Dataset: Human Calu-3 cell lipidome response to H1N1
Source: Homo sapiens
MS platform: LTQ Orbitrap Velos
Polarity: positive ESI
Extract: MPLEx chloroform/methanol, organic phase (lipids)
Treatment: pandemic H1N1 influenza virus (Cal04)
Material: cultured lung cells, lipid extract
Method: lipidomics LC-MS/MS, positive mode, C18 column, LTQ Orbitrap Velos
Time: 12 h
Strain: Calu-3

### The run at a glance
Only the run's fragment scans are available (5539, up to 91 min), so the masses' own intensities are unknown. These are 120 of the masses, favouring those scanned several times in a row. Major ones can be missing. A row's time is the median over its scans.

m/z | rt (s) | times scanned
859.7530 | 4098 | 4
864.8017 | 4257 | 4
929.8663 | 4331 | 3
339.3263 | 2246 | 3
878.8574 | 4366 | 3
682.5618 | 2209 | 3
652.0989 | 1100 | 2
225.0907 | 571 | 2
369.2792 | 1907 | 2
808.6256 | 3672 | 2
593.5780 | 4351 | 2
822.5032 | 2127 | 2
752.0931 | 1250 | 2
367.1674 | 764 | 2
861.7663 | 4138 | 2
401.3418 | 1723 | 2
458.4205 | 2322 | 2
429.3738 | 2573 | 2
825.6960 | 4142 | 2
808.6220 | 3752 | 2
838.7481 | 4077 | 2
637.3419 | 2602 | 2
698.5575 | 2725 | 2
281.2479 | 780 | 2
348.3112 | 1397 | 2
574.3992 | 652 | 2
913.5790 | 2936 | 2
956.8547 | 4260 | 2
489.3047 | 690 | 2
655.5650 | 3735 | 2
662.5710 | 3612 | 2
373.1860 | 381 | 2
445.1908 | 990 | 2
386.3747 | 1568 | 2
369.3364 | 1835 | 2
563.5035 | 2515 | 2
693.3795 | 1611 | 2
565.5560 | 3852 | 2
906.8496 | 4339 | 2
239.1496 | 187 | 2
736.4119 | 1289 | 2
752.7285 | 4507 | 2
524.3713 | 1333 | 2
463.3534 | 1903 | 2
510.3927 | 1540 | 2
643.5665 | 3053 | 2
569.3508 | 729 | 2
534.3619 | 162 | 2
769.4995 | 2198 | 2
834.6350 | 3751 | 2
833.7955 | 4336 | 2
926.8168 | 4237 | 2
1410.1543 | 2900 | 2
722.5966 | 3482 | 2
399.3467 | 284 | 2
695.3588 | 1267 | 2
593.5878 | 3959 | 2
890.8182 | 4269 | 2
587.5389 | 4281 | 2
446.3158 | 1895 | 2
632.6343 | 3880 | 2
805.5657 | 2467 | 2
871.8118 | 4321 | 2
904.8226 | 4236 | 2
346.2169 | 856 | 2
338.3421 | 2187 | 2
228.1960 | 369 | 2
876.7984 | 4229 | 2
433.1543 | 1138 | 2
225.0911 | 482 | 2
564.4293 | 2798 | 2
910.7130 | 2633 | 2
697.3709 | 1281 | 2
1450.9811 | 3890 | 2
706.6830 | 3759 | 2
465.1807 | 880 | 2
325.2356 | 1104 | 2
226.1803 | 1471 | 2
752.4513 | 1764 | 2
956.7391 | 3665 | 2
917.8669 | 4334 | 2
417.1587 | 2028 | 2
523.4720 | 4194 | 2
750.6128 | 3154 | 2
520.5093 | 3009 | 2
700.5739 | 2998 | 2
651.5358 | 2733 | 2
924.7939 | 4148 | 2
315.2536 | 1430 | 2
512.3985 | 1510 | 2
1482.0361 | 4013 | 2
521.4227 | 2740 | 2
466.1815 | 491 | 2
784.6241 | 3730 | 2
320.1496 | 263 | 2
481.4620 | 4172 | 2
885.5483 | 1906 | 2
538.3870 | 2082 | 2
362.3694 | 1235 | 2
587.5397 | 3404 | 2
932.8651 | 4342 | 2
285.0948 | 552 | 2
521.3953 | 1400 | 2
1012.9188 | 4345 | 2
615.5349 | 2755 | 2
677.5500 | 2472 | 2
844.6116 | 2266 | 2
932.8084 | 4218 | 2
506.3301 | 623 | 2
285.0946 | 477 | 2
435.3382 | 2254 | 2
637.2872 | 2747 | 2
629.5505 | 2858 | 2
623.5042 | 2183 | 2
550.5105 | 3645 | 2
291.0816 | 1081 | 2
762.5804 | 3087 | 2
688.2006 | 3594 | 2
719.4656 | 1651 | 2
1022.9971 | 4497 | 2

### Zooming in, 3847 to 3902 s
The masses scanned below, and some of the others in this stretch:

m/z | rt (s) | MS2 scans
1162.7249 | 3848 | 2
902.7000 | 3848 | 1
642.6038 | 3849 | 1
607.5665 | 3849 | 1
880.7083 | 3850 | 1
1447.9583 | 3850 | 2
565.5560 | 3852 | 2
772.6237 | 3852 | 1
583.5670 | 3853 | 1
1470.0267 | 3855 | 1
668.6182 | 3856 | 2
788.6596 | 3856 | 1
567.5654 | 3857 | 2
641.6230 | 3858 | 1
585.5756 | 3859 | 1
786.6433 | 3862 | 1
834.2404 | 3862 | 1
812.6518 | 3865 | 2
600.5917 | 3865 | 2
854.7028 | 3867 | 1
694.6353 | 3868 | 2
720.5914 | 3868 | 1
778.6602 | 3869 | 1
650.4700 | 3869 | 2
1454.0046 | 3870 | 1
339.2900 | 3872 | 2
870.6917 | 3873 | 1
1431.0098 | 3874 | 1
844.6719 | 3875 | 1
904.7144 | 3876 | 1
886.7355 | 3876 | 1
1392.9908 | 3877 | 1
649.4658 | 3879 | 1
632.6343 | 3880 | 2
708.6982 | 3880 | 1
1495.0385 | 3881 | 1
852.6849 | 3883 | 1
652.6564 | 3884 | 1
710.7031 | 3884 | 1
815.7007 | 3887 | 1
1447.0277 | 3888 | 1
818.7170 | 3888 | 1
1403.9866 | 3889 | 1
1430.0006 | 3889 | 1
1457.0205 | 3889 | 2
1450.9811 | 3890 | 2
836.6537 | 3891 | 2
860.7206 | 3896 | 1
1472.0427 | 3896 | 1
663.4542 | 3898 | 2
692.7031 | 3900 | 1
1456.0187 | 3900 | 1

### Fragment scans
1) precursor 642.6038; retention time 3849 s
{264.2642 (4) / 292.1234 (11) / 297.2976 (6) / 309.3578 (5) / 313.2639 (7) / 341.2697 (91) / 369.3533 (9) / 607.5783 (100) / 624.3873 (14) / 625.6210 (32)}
Ion formula probably C39H80NO5+.

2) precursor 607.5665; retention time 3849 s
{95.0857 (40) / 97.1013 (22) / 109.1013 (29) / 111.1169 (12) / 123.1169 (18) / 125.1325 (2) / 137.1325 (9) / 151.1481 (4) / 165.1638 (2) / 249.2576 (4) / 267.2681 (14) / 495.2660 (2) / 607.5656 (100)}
Ion formula C39H75O4+; adduct and structure open.
Assigned peaks: 95.0857 C7H11+; 97.1013 C7H13+; 109.1013 C8H13+; 111.1169 C8H15+; 123.1169 C9H15+; 125.1325 C9H17+; 137.1325 C10H17+; 151.1481 C11H19+; 165.1638 C12H21+; 249.2576 C18H33+; 267.2681 C18H35O+; 607.5656 precursor

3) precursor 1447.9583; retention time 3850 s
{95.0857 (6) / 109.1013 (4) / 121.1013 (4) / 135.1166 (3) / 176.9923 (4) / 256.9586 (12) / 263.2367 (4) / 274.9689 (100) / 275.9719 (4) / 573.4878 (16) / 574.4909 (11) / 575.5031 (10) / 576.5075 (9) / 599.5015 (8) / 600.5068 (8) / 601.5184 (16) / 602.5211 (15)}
Ion formula probably C79H142NaO17P2+.
Assigned peaks: 95.0857 C7H11+; 256.9586 C3H8NaO8P2+; 274.9689 C3H10NaO9P2+

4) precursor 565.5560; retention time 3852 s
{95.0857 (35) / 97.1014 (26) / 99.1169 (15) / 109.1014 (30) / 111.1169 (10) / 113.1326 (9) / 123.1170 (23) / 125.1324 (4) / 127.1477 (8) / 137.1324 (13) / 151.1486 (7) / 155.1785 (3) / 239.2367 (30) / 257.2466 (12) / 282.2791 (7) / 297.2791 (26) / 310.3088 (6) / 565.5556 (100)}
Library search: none. Candidate ion formulas, none certain: C37H73O3+, score 0.82. The first would be C37H72O3 as [M+H]+. Under C37H73O3+: assigned product ions: 297.2791 C19H37O2+, 257.2466 C16H33O2+, 239.2367 C16H31O+, 151.1486 C11H19+, 137.1324 C10H17+, 127.1477 C9H19+, 125.1324 C9H17+, 123.1170 C9H15+, 113.1326 C8H17+, 111.1169 C8H15+, 109.1014 C8H13+, 99.1169 C7H15+, 97.1014 C7H13+, 95.0857 C7H11+.

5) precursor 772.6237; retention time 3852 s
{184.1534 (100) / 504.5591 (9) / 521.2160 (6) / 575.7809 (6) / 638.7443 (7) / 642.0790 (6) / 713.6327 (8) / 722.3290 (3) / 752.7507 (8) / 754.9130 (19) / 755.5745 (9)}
Ion formula probably C44H87NO7P+. This scan alone may not settle the call. Much of the strong signal is not assigned to this ion.

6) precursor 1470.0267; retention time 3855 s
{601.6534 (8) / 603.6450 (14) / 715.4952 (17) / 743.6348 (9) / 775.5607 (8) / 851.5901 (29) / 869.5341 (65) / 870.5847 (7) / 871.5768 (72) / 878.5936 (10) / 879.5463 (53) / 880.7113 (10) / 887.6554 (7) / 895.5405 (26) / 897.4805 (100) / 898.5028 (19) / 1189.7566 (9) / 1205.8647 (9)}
Ion formula probably C81H148NO17P2+. The selected precursor is its M+1 isotope peak.

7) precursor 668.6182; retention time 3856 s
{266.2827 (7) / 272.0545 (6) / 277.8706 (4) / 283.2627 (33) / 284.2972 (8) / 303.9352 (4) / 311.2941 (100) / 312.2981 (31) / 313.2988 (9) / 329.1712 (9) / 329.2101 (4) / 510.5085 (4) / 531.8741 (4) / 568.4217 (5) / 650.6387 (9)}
Ion formula probably C41H82NO5+.
Assigned peaks: 283.2627 C18H35O2+; 311.2941 C20H39O2+

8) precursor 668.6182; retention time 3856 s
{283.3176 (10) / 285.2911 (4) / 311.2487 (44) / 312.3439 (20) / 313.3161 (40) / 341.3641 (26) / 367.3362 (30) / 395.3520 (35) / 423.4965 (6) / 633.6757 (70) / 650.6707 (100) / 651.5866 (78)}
Ion formula probably C41H82NO5+. Much of the strong signal is not assigned to this ion.

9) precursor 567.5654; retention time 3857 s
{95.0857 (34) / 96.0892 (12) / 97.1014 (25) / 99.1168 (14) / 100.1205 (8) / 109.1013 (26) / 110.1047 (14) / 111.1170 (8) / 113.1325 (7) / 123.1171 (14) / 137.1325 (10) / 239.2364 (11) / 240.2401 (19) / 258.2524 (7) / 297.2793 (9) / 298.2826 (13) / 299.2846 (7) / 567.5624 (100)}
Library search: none. Formula: undetermined. Low-mass fragments fit 137.1325 C10H17+, 123.1171 C9H15+, 113.1325 C8H17+, 111.1170 C8H15+, 109.1013 C8H13+, 99.1168 C7H15+, 97.1014 C7H13+, 95.0857 C7H11+.

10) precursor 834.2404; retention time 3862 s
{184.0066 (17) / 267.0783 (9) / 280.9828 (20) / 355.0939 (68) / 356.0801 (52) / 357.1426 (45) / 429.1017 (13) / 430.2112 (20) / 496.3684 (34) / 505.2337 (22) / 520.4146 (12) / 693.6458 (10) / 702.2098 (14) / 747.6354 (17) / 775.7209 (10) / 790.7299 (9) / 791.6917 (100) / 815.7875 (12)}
Likely siloxane background ion. This scan alone may not settle the call.

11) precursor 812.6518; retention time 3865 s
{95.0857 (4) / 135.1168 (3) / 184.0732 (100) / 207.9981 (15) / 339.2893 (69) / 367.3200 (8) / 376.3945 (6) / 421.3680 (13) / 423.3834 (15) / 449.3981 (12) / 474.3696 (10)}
Ion formula probably C47H91NO7P+. Likely class: Glycerophospholipids.
Assigned peaks: 184.0732 C5H15NO4P+; 339.2893 C21H39O3+; 367.3200 C23H43O3+; 376.3945 C26H50N+; 421.3680 C27H49O3+; 423.3834 C27H51O3+; 449.3981 C29H53O3+; 474.3696 C26H53NO4P+

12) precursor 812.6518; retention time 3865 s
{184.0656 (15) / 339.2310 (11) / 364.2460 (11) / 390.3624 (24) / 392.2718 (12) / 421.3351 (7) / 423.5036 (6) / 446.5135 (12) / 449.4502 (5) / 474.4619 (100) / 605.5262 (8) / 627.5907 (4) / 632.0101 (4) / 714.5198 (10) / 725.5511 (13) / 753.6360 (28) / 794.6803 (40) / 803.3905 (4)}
Ion formula probably C47H91NO7P+. This scan alone may not settle the call.

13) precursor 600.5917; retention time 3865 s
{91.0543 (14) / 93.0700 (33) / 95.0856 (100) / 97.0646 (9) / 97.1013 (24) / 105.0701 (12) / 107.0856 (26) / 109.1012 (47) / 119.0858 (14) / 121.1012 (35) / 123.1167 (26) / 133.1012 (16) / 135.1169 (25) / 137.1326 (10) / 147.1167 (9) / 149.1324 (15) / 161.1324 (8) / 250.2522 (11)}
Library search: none. Candidate ion formulas, none certain: C37H78NO4+, score 0.76. The first would be C37H74O4 as [M+NH4]+. Under C37H78NO4+: assigned ions: 250.2522 C17H32N+, 161.1324 C12H17+, 149.1324 C11H17+, 147.1167 C11H15+, 137.1326 C10H17+, 135.1169 C10H15+, 133.1012 C10H13+, 123.1167 C9H15+, 121.1012 C9H13+, 119.0858 C9H11+, 109.1012 C8H13+, 107.0856 C8H11+, 105.0701 C8H9+, 97.1013 C7H13+, 97.0646 C6H9O+, 95.0856 C7H11+, 93.0700 C7H9+, 91.0543 C7H7+.

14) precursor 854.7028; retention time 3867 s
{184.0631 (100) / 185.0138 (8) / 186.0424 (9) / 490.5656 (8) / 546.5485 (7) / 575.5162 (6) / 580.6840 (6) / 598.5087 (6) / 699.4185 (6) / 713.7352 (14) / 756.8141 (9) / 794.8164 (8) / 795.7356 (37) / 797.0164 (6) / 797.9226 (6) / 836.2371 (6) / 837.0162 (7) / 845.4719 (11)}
Ion formula probably C50H97NO7P+. This scan alone may not settle the call.

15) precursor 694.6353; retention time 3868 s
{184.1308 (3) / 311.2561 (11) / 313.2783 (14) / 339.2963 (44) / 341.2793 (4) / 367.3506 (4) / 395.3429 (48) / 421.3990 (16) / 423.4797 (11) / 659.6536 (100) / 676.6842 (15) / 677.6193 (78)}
Ion formula probably C43H84NO5+. Much of the strong signal is not assigned to this ion.

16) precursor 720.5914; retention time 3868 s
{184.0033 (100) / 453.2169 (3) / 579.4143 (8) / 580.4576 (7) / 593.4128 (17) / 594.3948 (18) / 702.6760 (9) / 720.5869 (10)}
Ion formula probably C40H83NO7P+. This scan alone may not settle the call.

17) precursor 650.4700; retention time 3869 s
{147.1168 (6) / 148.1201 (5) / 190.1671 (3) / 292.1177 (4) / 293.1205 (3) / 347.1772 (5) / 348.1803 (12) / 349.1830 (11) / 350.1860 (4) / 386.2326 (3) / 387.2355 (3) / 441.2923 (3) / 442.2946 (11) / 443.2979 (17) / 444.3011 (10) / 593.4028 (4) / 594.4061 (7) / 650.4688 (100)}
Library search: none. Formula: undetermined. Losses from the precursor: C4H8 to 594.4061. Low-mass fragments fit 147.1168 C11H15+.

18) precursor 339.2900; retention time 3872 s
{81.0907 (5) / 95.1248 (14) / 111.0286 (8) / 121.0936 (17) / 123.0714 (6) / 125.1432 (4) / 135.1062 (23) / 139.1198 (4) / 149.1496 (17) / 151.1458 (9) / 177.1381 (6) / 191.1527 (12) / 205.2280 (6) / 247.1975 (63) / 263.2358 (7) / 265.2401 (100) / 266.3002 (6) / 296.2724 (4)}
Ion formula C21H39O3+; adduct and structure open. This scan alone may not settle the call. Much of the strong signal is not assigned to this ion.

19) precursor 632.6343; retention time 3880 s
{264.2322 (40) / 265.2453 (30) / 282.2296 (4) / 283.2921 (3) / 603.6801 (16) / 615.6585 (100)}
Ion formula C42H82NO2+; adduct and structure open. This scan alone may not settle the call. Much of the strong signal is not assigned to this ion.

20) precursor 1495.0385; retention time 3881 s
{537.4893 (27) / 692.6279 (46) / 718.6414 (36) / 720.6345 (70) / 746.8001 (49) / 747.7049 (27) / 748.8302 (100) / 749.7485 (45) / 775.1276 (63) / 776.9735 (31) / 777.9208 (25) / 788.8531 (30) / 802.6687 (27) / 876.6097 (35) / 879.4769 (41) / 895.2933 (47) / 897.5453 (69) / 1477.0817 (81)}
Ion formula probably C83H150NO17P2+. This scan alone may not settle the call. Much of the strong signal is not assigned to this ion.

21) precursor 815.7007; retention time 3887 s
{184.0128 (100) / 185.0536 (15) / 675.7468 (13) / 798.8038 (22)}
Ion formula probably C47H96N2O6P+.
Assigned peaks: 675.7468 C46H95N2+

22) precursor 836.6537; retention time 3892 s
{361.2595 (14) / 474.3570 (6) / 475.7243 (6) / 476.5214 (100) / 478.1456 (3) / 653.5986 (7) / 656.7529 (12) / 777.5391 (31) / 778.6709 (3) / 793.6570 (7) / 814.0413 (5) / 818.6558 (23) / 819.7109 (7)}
Ion formula C49H91NO7P+; adduct and structure open. Likely class: Glycerophospholipids. This scan alone may not settle the call.
Assigned peaks: 474.3570 C29H48NO4+; 476.5214 C33H66N+; 653.5986 C41H82O3P+

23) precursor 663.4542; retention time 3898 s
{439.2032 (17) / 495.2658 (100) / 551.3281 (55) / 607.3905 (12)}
Putatively Tris(2,4-di-tert-butylphenyl)phosphate (C42H63O4P, [M+H]+): c1cc(C(C)(C)C)cc(C(C)(C)C)c1OP(=O)(Oc1ccc(C(C)(C)C)cc1C(C)(C)C)Oc1ccc(C(C)(C)C)cc1C(C)(C)C.
Assigned peaks: 439.2032 C26H32O4P+; 495.2658 C30H40O4P+; 551.3281 C34H48O4P+; 607.3905 C38H56O4P+ (C4H8 lost)

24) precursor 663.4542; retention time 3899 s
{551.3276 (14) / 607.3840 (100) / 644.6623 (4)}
Ion formula probably C42H64O4P+. Much of the strong signal is not assigned to this ion.

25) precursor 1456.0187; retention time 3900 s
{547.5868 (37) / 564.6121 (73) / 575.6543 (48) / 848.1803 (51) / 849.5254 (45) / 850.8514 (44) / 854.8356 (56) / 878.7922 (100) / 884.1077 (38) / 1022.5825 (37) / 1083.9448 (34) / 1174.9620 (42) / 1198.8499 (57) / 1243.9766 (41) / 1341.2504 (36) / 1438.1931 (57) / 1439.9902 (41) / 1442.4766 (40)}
Ion formula probably C81H149O17P2+. Another ion of the same compound would help confirm this. Much of the strong signal is not assigned to this ion.

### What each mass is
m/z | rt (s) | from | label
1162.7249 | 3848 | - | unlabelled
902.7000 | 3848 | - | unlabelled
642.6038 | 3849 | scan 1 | tentatively C39H80NO5+
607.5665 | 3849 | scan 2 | C39H75O4+
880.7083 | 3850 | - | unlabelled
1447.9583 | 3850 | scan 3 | tentatively C79H142NaO17P2+
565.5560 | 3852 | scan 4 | unlabelled
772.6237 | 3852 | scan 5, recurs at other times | tentatively C44H87NO7P+ (the spectrum may be mixed) (perhaps background, or a peak's tail)
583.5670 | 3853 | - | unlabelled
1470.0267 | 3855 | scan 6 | perhaps an isotope peak of C81H148NO17P2+
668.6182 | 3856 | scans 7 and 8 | tentatively C41H82NO5+
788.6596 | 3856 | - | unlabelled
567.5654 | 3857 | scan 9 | unlabelled
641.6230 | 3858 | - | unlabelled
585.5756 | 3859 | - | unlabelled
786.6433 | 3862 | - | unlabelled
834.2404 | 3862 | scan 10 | probably a siloxane background ion
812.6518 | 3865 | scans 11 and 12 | tentatively C47H91NO7P+
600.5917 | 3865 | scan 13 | unlabelled
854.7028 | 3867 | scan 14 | tentatively C50H97NO7P+
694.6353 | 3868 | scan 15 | tentatively C43H84NO5+ (the spectrum may be mixed)
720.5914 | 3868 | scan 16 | tentatively C40H83NO7P+
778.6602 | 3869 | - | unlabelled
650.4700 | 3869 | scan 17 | unlabelled
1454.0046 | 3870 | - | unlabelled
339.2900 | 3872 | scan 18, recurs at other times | probably C21H39O3+ (the spectrum may be mixed) (perhaps background, or a peak's tail)
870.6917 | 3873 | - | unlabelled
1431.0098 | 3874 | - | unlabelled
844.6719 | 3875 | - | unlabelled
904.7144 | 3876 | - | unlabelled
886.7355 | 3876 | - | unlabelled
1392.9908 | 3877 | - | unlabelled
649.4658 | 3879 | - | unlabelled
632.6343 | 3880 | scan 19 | probably C42H82NO2+ (the spectrum may be mixed)
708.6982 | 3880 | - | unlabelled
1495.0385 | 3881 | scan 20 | tentatively C83H150NO17P2+ (the spectrum may be mixed)
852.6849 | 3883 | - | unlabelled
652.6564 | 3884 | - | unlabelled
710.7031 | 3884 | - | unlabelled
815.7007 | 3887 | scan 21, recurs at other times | tentatively C47H96N2O6P+ (perhaps background, or a peak's tail)
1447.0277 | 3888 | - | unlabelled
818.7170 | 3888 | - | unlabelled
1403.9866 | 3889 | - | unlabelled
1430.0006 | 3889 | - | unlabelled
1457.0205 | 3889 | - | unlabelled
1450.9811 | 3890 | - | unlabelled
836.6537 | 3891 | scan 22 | probably C49H91NO7P+
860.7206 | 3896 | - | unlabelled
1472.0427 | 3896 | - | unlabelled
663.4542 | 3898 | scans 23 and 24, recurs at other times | putatively Tris(2,4-di-tert-butylphenyl)phosphate, C42H63O4P [M+H]+, usually a lab contaminant (perhaps background, or a peak's tail)
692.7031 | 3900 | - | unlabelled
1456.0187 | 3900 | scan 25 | tentatively C81H149O17P2+ (the spectrum may be mixed)